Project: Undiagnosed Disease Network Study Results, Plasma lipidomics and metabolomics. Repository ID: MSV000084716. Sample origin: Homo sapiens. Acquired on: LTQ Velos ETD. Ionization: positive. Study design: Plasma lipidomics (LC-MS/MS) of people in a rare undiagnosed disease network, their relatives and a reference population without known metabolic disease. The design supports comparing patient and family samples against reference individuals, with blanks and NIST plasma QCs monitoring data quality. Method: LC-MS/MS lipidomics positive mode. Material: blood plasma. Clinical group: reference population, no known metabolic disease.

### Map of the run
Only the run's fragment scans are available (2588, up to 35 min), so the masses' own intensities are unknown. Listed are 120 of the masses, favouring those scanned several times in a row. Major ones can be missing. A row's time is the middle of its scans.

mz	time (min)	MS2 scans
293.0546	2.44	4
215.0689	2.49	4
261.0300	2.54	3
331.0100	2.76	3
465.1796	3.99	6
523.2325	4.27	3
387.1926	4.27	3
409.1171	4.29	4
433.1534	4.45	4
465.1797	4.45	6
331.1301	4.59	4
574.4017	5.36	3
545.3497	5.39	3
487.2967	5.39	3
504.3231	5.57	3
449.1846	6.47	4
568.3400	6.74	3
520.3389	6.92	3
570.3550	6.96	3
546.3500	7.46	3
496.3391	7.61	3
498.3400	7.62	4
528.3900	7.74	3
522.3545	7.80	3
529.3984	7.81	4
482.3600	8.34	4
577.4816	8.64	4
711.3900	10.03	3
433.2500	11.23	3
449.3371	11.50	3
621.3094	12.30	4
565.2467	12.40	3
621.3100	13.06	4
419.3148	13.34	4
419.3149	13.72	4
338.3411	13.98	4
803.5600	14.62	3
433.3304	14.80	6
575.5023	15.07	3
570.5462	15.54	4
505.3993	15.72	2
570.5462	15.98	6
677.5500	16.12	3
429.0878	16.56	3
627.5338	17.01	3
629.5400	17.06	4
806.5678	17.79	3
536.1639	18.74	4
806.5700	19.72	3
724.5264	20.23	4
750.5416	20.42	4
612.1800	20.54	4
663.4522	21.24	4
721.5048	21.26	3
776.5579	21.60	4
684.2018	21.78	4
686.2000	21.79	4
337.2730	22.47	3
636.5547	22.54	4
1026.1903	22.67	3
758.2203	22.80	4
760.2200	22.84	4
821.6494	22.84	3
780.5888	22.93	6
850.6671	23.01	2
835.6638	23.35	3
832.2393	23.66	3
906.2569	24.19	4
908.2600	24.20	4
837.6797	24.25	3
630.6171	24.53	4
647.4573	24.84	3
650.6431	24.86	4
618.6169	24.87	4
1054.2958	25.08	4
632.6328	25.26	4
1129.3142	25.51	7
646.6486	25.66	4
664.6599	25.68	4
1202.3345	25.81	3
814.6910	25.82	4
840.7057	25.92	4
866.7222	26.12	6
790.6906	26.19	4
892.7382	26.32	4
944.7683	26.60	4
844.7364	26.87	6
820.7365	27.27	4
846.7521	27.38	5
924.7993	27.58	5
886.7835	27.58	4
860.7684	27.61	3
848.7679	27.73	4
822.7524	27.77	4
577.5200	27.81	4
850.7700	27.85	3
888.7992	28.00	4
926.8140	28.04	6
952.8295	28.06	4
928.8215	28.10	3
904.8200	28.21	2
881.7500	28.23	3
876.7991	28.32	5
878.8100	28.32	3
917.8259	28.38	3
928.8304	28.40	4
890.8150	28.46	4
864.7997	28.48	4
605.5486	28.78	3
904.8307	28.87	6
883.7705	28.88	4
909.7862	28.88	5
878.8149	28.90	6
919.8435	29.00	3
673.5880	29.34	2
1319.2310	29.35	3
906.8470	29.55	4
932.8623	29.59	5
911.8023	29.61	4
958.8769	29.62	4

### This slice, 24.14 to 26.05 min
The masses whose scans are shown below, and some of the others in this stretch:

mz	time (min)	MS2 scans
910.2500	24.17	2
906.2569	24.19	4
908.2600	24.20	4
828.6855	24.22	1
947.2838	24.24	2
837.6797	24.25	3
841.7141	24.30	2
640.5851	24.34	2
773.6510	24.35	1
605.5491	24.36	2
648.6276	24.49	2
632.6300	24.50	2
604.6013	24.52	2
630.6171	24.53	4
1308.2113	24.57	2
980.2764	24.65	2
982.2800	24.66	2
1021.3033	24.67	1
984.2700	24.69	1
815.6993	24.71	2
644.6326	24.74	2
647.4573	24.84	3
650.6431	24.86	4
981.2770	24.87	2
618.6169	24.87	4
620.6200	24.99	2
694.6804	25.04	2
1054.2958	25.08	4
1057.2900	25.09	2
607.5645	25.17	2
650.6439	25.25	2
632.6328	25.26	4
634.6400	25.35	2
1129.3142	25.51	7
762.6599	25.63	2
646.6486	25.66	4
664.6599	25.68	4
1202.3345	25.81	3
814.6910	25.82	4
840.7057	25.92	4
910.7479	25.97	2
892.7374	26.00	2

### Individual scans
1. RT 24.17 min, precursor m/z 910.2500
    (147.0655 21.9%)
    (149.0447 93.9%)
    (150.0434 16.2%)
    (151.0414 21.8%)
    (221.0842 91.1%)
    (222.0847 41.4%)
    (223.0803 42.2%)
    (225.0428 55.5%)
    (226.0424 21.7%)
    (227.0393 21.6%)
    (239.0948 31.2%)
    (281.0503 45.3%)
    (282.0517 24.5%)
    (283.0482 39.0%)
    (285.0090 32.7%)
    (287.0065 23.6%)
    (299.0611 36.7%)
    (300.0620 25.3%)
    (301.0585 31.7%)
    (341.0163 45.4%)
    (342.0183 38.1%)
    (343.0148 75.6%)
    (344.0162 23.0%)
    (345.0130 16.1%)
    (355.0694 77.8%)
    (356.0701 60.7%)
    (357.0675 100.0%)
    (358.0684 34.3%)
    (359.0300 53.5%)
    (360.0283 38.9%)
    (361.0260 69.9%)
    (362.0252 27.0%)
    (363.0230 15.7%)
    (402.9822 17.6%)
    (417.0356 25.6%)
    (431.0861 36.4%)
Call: Low-mass fragments fit 149.0447 C5H9O5+, 147.0655 C6H11O4+. Formula: undetermined. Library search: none.

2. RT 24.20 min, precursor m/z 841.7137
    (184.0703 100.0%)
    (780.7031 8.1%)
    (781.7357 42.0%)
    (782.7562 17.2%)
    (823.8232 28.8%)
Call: Ion formula probably C49H98N2O6P+. This scan alone may not settle the call.

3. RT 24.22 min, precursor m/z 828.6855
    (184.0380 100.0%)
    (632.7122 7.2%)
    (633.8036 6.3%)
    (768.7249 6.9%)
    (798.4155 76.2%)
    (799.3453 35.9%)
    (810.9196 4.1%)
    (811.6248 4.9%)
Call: Ion formula probably C48H95NO7P+. This scan alone may not settle the call.

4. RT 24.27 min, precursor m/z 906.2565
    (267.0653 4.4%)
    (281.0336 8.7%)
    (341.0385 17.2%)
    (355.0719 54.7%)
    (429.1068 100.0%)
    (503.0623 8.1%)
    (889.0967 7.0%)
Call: Reads as siloxane background ion. This scan alone may not settle the call.

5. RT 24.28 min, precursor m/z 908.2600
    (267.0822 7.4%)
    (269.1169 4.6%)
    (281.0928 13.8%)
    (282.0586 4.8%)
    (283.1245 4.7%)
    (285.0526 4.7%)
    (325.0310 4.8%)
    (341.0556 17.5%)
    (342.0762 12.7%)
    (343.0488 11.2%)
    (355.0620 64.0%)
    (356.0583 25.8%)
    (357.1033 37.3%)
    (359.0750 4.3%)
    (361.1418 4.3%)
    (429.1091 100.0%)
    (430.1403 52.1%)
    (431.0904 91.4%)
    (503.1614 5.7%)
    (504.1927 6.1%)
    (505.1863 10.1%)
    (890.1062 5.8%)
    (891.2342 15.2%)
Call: Reads as siloxane background ion. This scan alone may not settle the call.

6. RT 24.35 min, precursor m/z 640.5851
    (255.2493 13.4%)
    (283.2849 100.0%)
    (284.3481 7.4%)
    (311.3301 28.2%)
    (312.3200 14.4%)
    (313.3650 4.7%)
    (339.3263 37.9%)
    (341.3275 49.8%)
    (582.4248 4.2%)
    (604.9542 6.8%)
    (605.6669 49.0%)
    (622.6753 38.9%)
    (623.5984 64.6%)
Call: Ion formula probably C39H78NO5+. This scan alone may not settle the call.

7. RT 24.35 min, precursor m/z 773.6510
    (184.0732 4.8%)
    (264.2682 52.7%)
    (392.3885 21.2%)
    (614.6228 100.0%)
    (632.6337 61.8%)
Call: Likely the lipid PE-Cer 42:1;O2 (C44H89N2O6P, [M+H]+).
Assigned peaks:
- m/z 632.6337 C42H82NO2+ (C2H8NO4P lost)
- m/z 614.6228 C42H80NO+
- m/z 392.3885 C26H50NO+
- m/z 264.2682 C18H34N+
- m/z 184.0732 C5H15NO4P+

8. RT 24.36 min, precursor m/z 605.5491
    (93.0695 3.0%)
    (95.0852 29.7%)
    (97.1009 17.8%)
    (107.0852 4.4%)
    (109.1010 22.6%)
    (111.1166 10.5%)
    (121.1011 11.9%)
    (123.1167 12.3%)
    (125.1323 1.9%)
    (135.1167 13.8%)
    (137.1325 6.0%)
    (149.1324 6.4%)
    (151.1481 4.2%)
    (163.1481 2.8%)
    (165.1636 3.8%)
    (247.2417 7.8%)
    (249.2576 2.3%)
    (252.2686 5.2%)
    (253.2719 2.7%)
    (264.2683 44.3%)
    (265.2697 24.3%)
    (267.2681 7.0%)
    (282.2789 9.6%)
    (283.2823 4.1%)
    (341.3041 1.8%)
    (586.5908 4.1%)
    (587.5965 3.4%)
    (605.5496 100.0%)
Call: Ion formula C39H73O4+; adduct and structure open. Likely class: Glycerolipids.
Assigned peaks:
- m/z 605.5496 precursor
- m/z 341.3041 C21H41O3+
- m/z 267.2681 C18H35O+
- m/z 249.2576 C18H33+
- m/z 247.2417 C18H31+
- m/z 165.1636 C12H21+
- m/z 163.1481 C12H19+
- m/z 151.1481 C11H19+
- m/z 149.1324 C11H17+
- m/z 137.1325 C10H17+
- m/z 135.1167 C10H15+
- m/z 125.1323 C9H17+
- m/z 123.1167 C9H15+
- m/z 121.1011 C9H13+
- m/z 111.1166 C8H15+
- m/z 109.1010 C8H13+
- m/z 107.0852 C8H11+
- m/z 97.1009 C7H13+
- m/z 95.0852 C7H11+
- m/z 93.0695 C7H9+

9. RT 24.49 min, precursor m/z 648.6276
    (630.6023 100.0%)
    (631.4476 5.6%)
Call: Ion formula probably C42H82NO3+. This scan alone may not settle the call. Some main peaks are unassigned, so the spectrum may be mixed.

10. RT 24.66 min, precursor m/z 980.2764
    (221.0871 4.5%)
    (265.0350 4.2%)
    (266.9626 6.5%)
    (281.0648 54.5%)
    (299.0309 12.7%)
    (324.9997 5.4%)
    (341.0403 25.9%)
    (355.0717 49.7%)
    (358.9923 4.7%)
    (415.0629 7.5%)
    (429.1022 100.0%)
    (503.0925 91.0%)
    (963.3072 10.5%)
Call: C45H51NNaO22+; most likely C45H51NO22 as [M+Na]+. No structure assigned. This scan alone may not settle the call.
Assigned peaks:
- m/z 429.1022 C18H21O12+
- m/z 415.0629 C18H16NaO10+
- m/z 281.0648 C13H13O7+

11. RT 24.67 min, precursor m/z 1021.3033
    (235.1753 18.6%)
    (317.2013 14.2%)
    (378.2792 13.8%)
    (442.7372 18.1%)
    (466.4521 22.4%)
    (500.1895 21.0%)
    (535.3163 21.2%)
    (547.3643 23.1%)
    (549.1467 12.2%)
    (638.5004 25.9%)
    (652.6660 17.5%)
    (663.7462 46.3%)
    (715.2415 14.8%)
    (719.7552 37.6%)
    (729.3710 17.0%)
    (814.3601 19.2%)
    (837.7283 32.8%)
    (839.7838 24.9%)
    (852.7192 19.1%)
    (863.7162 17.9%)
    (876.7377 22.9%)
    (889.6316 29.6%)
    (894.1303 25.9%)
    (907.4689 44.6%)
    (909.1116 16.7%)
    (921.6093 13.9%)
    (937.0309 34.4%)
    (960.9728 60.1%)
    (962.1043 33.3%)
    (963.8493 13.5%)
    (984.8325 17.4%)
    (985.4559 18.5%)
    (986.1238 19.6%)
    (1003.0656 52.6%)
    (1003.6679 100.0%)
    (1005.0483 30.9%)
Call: Ion formula probably C47H54N2NaO22+. Another ion of the same compound would help confirm this. Some main peaks are unassigned, so the spectrum may be mixed.

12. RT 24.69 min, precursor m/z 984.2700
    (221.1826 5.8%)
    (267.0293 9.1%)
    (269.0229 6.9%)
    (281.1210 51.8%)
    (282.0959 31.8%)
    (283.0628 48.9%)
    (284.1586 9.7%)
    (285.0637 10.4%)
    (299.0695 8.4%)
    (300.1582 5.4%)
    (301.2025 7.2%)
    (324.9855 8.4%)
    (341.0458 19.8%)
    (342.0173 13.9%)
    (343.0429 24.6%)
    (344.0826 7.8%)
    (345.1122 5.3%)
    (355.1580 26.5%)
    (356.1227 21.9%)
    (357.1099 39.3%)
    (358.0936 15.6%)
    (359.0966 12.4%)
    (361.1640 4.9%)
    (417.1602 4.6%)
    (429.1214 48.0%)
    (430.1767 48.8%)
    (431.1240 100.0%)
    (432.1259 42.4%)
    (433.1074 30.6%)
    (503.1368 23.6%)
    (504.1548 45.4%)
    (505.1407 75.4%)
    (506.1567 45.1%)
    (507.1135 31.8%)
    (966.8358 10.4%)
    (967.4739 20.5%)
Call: Reads as siloxane background ion. This scan alone may not settle the call.

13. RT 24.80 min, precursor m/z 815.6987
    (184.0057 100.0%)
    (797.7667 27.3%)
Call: Ion formula probably C47H96N2O6P+.

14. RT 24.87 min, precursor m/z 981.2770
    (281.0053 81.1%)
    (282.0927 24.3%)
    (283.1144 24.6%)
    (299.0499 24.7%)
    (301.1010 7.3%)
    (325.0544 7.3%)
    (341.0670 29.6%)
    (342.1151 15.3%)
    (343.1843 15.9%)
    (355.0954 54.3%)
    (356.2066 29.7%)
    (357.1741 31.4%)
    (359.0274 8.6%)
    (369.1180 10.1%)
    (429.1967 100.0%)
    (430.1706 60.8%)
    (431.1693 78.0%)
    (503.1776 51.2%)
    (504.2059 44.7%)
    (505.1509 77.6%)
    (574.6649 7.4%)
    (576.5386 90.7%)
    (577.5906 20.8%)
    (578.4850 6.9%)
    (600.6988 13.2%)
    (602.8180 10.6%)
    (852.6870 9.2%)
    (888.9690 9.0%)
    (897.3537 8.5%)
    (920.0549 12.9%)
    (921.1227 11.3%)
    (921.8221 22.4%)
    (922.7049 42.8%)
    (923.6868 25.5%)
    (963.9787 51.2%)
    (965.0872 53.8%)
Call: Reads as siloxane background ion. This scan alone may not settle the call.

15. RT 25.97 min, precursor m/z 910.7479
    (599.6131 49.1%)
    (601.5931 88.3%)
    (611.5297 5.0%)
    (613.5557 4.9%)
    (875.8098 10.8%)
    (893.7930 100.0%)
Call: Ion formula probably C57H100NO7+. This scan alone may not settle the call.
Assigned peaks:
- m/z 613.5557 C41H73O3+
- m/z 601.5931 C41H77O2+
- m/z 599.6131 C42H79O+

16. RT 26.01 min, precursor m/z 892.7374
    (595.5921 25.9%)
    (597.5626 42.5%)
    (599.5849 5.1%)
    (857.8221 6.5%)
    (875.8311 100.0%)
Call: Ion formula probably C57H98NO6+. This scan alone may not settle the call. Some main peaks are unassigned, so the spectrum may be mixed.

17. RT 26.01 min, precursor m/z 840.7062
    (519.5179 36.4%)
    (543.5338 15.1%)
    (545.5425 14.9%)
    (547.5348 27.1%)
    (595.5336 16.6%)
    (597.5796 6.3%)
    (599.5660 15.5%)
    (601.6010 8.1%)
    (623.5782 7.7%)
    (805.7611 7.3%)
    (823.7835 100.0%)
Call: Ion formula probably C53H94NO6+.

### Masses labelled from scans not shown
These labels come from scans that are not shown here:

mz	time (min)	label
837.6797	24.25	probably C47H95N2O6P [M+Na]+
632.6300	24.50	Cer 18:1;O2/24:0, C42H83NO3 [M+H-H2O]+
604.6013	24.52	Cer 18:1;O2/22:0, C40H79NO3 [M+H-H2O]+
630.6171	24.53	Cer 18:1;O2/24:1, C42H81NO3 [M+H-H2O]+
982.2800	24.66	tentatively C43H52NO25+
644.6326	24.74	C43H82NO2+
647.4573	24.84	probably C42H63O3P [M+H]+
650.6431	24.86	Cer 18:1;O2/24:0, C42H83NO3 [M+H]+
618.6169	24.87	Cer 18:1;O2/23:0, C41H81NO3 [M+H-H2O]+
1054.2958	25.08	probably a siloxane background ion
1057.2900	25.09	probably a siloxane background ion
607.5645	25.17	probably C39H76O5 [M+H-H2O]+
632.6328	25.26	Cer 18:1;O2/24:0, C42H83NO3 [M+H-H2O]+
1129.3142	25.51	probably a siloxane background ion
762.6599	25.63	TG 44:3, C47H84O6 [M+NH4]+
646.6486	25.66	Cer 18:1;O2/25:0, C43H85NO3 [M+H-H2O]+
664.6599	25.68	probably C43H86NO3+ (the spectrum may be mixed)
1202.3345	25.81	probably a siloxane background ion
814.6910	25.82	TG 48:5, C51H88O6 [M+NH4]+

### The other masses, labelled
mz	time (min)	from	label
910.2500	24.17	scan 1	unknown
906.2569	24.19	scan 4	probably a siloxane background ion
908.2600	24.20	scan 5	probably a siloxane background ion
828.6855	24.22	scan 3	tentatively C48H95NO7P+
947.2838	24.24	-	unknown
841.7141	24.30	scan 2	tentatively C49H98N2O6P+
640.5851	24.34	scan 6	tentatively C39H78NO5+
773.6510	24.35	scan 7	likely PE-Cer 42:1;O2, C44H89N2O6P [M+H]+
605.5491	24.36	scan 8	C39H73O4+
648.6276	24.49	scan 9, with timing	probably [M+H]+ of the molecule that gives 630.6171 (Cer 18:1;O2/24:1)
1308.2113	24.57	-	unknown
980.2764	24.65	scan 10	probably C45H51NO22 [M+Na]+
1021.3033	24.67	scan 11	tentatively C47H54N2NaO22+ (the spectrum may be mixed)
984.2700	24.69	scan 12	probably a siloxane background ion
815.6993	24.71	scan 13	tentatively C47H96N2O6P+
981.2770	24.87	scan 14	probably a siloxane background ion
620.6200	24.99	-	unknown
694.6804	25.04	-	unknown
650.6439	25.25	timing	probably [M+H]+ of the molecule that gives 632.6328 (Cer 18:1;O2/24:0)
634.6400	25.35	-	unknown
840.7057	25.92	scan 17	tentatively C53H94NO6+
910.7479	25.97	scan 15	tentatively C57H100NO7+
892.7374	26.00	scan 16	tentatively C57H98NO6+ (the spectrum may be mixed)

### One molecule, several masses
- At 24.53 min, 2 masses probably come from one molecule, Cer 18:1;O2/24:1 (C42H81NO3): 630.6171 [M+H-H2O]+ and 648.6276 [M+H]+.
- At 25.26 min, 2 masses probably come from one molecule, Cer 18:1;O2/24:0 (C42H83NO3): 632.6328 [M+H-H2O]+ and 650.6439 [M+H]+.